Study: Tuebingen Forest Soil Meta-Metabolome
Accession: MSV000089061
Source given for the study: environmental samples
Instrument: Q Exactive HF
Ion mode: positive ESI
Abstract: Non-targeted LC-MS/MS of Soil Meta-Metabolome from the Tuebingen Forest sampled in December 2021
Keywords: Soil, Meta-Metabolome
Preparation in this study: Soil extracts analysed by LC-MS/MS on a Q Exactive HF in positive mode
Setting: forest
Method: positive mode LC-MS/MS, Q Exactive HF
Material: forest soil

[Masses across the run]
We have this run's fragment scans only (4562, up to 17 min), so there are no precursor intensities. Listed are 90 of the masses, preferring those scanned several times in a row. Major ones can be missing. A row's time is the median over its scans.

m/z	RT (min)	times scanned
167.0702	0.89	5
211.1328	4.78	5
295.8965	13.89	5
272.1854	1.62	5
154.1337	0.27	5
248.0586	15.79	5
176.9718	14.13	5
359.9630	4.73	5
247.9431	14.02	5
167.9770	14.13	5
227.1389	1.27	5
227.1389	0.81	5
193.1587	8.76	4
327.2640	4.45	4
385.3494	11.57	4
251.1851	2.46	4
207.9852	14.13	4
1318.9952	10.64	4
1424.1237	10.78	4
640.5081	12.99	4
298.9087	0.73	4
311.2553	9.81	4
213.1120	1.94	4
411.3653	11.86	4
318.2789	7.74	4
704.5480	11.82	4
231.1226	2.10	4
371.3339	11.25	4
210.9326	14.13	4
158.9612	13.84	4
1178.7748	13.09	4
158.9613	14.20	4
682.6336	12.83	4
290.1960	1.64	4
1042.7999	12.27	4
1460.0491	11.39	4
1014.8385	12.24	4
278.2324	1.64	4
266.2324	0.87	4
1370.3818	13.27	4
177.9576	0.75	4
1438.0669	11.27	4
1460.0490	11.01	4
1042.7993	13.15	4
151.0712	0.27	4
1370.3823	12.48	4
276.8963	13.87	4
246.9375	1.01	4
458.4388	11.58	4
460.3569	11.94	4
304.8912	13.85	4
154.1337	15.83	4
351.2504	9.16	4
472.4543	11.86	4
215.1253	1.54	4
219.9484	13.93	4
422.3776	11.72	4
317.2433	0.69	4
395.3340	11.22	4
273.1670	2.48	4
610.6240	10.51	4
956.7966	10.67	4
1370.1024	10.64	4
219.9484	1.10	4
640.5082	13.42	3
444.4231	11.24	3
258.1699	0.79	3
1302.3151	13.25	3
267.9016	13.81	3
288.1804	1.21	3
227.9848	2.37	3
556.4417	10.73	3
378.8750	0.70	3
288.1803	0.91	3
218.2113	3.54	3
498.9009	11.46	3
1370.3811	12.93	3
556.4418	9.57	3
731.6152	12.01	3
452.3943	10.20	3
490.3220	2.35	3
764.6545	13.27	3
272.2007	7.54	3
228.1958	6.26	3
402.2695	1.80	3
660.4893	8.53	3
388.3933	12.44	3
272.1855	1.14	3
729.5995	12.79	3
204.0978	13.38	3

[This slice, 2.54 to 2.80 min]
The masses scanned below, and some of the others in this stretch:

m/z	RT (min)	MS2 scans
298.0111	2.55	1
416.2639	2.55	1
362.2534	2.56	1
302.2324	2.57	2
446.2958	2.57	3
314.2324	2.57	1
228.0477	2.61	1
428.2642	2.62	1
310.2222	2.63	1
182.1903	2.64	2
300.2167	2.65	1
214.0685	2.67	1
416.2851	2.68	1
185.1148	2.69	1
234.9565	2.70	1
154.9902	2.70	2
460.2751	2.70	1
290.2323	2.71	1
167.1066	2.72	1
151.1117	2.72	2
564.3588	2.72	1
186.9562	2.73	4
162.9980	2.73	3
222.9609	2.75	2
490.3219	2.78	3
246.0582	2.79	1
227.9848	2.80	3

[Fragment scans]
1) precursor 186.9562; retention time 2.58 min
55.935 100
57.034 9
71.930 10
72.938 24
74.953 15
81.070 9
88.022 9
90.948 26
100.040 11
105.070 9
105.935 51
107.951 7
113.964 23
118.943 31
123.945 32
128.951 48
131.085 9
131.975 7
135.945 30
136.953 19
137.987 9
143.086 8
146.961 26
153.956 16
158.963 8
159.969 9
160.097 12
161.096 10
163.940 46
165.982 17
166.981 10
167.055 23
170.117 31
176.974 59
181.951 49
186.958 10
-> Reads as inorganic or metal-containing ion. (p = 0.80)

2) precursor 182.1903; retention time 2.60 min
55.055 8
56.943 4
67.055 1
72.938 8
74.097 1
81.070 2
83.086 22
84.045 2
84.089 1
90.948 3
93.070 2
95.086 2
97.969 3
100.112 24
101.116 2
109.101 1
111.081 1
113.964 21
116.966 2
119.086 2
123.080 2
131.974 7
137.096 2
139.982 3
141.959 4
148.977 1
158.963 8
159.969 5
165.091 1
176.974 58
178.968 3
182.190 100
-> Ion formula C12H24N+; adduct and structure open.

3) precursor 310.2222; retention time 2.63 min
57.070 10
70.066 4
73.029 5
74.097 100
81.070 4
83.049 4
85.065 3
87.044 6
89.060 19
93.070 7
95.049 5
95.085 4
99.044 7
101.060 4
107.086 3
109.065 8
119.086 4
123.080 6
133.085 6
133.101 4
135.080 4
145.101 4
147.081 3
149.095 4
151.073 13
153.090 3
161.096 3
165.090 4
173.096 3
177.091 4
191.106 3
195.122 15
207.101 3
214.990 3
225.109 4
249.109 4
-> Tentative composition C14H32NO6+. (p = 0.70).
Assigned peaks:
- 57.070: C4H9+
- 73.029: C3H5O2+
- 74.097: C4H12N+
- 81.070: C6H9+
- 87.044: C4H7O2+
- 89.060: C4H9O2+
- 93.070: C7H9+
- 95.049: C6H7O+
- 99.044: C5H7O2+
- 101.060: C5H9O2+
- 109.065: C7H9O+
- 123.080: C8H11O+
- 145.101: C11H13+
- 195.122: C8H19O5+

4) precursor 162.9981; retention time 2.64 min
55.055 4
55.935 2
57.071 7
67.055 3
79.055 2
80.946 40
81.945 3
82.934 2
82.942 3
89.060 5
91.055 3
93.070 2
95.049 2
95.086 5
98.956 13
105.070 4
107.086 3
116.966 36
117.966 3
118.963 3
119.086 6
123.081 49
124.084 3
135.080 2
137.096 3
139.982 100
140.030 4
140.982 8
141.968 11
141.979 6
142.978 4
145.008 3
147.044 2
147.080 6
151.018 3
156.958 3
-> Reads as inorganic or metal-containing ion. (p = 0.80)

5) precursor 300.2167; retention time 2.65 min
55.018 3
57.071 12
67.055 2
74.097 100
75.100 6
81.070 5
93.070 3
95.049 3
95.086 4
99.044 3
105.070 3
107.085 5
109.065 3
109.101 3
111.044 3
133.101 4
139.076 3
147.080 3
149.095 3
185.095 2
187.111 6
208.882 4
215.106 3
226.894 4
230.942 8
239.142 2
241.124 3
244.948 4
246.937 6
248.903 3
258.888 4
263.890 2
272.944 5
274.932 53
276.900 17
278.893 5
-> Ion formula C16H30NO4+; adduct and structure open. (p = 0.99).
Assigned peaks:
- 57.071: C4H9+
- 81.070: C6H9+
- 107.085: C8H11+
- 133.101: C10H13+

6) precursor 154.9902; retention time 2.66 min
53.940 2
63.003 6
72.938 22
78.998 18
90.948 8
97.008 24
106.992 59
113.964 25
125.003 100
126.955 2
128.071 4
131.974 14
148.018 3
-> Likely iron adduct ion: FeC4H7N2O+. This scan alone may not settle the call. (p = 0.89)

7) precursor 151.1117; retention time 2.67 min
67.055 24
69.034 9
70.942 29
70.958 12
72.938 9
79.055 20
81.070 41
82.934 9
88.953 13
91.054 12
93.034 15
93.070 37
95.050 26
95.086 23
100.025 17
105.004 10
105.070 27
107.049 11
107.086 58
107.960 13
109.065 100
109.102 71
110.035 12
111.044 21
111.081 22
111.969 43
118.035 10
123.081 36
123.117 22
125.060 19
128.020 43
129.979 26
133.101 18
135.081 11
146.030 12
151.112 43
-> Ion formula C10H15O+; adduct and structure open. (p = 1.00).
Assigned peaks:
- 67.055: C5H7+ (C5H8O lost)
- 69.034: C4H5O+ (C6H10 lost)
- 79.055: C6H7+ (C4H8O lost)
- 81.070: C6H9+ (C4H6O lost)
- 91.054: C7H7+ (C3H8O lost)
- 93.034: C6H5O+ (C4H10 lost)
- 93.070: C7H9+ (C3H6O lost)
- 95.050: C6H7O+ (C4H8 lost)
- 95.086: C7H11+ (C3H4O lost)
- 105.070: C8H9+ (C2H6O lost)
- 107.049: C7H7O+ (C3H8 lost)
- 107.086: C8H11+ (C2H4O lost)
- 109.065: C7H9O+ (C3H6 lost)
- 109.102: C8H13+ (C2H2O lost)
- 111.081: C7H11O+ (C3H4 lost)
- 123.081: C8H11O+ (C2H4 lost)
- 123.117: C9H15+ (CO lost)
- 133.101: C10H13+ (H2O lost)
- 135.081: C9H11O+ (CH4 lost)
- 151.112: C10H15O+ precursor

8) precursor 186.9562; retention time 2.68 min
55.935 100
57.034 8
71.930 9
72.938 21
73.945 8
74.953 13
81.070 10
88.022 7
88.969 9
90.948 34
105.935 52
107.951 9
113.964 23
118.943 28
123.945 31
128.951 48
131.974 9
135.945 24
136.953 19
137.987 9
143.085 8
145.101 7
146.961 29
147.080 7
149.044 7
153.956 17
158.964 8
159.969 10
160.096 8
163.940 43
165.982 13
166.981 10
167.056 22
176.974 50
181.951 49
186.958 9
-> Reads as inorganic or metal-containing ion. (p = 0.80)

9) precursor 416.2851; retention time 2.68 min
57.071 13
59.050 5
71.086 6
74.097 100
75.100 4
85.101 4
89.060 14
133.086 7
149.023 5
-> Fragments with one fitting formula: 149.023 C8H5O3+, 133.086 C6H13O3+, 89.060 C4H9O2+, 74.097 C4H12N+, 71.086 C5H11+.

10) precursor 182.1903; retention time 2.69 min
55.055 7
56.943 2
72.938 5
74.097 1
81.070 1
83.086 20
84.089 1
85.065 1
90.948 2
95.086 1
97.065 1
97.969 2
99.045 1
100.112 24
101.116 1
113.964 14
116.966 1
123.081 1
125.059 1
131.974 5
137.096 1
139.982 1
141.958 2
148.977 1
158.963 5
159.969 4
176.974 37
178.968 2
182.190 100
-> Ion formula C12H24N+; adduct and structure open.

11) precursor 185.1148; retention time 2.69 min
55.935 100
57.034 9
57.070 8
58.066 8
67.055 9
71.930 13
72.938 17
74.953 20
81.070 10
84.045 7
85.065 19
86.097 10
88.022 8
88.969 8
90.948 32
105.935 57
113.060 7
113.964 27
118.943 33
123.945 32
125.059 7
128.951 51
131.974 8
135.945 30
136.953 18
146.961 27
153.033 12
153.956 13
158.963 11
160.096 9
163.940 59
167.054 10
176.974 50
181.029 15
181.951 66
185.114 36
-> Reads as inorganic or metal-containing ion. (p = 0.80)

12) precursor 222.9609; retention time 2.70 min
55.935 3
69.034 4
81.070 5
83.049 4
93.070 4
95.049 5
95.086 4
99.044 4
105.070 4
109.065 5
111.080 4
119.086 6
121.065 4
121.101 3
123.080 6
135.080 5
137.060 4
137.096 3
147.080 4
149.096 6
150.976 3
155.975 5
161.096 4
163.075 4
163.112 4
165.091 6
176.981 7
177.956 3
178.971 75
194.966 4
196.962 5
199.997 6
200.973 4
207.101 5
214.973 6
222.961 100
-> Mass differences fit CO2 to 178.971.

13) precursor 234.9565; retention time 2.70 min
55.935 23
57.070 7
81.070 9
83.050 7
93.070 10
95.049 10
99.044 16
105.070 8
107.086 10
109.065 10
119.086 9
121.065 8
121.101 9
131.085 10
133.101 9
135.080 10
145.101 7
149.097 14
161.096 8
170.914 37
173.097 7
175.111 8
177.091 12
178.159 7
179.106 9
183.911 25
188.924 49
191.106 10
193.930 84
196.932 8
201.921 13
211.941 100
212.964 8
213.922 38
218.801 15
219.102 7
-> Likely iron adduct ion: FeC5H8N2O3Cl+. (p = 0.69)

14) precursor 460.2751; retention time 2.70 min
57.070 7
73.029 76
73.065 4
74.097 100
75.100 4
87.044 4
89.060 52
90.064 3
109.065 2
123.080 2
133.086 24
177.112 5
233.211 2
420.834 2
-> Ion formula C19H42NO11+; adduct and structure open. (p = 0.95). Class: Carboxylic acids and derivatives. This scan alone may not settle the call.
Assigned peaks:
- 57.070: C4H9+
- 73.029: C3H5O2+
- 87.044: C4H7O2+
- 89.060: C4H9O2+
- 133.086: C6H13O3+
- 177.112: C8H17O4+

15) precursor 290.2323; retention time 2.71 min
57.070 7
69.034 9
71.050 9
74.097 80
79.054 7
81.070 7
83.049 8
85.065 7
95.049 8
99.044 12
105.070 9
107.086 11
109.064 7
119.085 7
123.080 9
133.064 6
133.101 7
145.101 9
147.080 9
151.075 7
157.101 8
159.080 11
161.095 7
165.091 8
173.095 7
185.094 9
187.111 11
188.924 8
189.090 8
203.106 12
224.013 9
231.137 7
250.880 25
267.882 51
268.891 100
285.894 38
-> Fragments with one fitting formula: 85.065 C5H9O+, 83.049 C5H7O+, 81.070 C6H9+, 79.054 C6H7+, 74.097 C4H12N+, 71.050 C4H7O+, 69.034 C4H5O+, 57.070 C4H9+.

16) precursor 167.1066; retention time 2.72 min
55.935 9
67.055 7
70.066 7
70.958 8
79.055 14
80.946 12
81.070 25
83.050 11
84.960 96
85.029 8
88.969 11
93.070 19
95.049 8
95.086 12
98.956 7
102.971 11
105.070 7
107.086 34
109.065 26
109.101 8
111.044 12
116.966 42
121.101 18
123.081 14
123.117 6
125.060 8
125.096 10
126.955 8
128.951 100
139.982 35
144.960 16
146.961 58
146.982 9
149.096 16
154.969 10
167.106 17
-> Ion C10H15O2+, likely [M+H]+ of C10H14O2; structure open. Some main peaks are unassigned, so the spectrum may be mixed.

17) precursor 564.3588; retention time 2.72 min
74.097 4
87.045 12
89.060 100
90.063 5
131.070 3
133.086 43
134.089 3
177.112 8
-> Level 3: C24H50O13 | [M+NH4]+ | dodecaethylene glycol or isomer | O(CCOCCO)CCOCCOCCOCCOCCOCCOCCOCCOCCOCCO. Compound class: Organic oxygen compounds > Organooxygen compounds.
Assigned peaks:
- 87.045: C4H7O2+
- 89.060: C4H9O2+
- 131.070: C6H11O3+
- 133.086: C6H13O3+
- 177.112: C8H17O4+

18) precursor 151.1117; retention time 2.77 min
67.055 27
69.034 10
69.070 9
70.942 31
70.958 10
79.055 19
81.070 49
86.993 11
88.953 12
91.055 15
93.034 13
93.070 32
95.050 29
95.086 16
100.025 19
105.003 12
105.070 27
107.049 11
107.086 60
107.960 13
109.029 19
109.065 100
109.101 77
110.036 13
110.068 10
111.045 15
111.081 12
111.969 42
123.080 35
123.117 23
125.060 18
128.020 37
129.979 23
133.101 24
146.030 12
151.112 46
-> Ion formula C10H15O+; adduct and structure open. (p = 1.00).
Assigned peaks:
- 67.055: C5H7+ (C5H8O lost)
- 69.034: C4H5O+ (C6H10 lost)
- 69.070: C5H9+ (C5H6O lost)
- 79.055: C6H7+ (C4H8O lost)
- 81.070: C6H9+ (C4H6O lost)
- 91.055: C7H7+ (C3H8O lost)
- 93.034: C6H5O+ (C4H10 lost)
- 93.070: C7H9+ (C3H6O lost)
- 95.050: C6H7O+ (C4H8 lost)
- 95.086: C7H11+ (C3H4O lost)
- 105.070: C8H9+ (C2H6O lost)
- 107.049: C7H7O+ (C3H8 lost)
- 107.086: C8H11+ (C2H4O lost)
- 109.065: C7H9O+ (C3H6 lost)
- 109.101: C8H13+ (C2H2O lost)
- 111.081: C7H11O+ (C3H4 lost)
- 123.080: C8H11O+ (C2H4 lost)
- 123.117: C9H15+ (CO lost)
- 133.101: C10H13+ (H2O lost)
- 151.112: C10H15O+ precursor

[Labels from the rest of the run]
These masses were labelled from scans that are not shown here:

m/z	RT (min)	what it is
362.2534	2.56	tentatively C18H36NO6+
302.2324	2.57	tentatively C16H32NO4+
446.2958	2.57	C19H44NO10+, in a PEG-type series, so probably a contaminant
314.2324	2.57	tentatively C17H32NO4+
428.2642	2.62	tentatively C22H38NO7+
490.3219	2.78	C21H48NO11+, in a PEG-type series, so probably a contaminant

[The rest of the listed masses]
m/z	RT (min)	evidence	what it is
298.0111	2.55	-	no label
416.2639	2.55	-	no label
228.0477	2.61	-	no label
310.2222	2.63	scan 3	tentatively C14H32NO6+
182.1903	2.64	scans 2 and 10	probably C12H24N+
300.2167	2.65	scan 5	C16H30NO4+
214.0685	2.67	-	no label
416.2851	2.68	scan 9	no label
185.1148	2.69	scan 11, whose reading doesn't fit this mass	no label
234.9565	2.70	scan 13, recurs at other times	probably an iron adduct ion (perhaps background, or a peak's tail)
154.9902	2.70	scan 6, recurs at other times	probably an iron adduct ion (perhaps background, or a peak's tail)
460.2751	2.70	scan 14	probably C19H42NO11+
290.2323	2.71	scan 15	no label
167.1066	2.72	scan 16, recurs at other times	probably C10H14O2 [M+H]+ (the spectrum may be mixed) (perhaps background, or a peak's tail)
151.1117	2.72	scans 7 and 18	C10H15O+
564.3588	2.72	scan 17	tentatively dodecaethylene glycol or an isomer, C24H50O13 [M+NH4]+, usually a lab contaminant
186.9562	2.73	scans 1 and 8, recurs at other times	probably an inorganic or metal-containing ion (perhaps background, or a peak's tail)
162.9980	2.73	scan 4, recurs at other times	probably an inorganic or metal-containing ion (perhaps background, or a peak's tail)
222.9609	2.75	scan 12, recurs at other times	no label (perhaps background, or a peak's tail)
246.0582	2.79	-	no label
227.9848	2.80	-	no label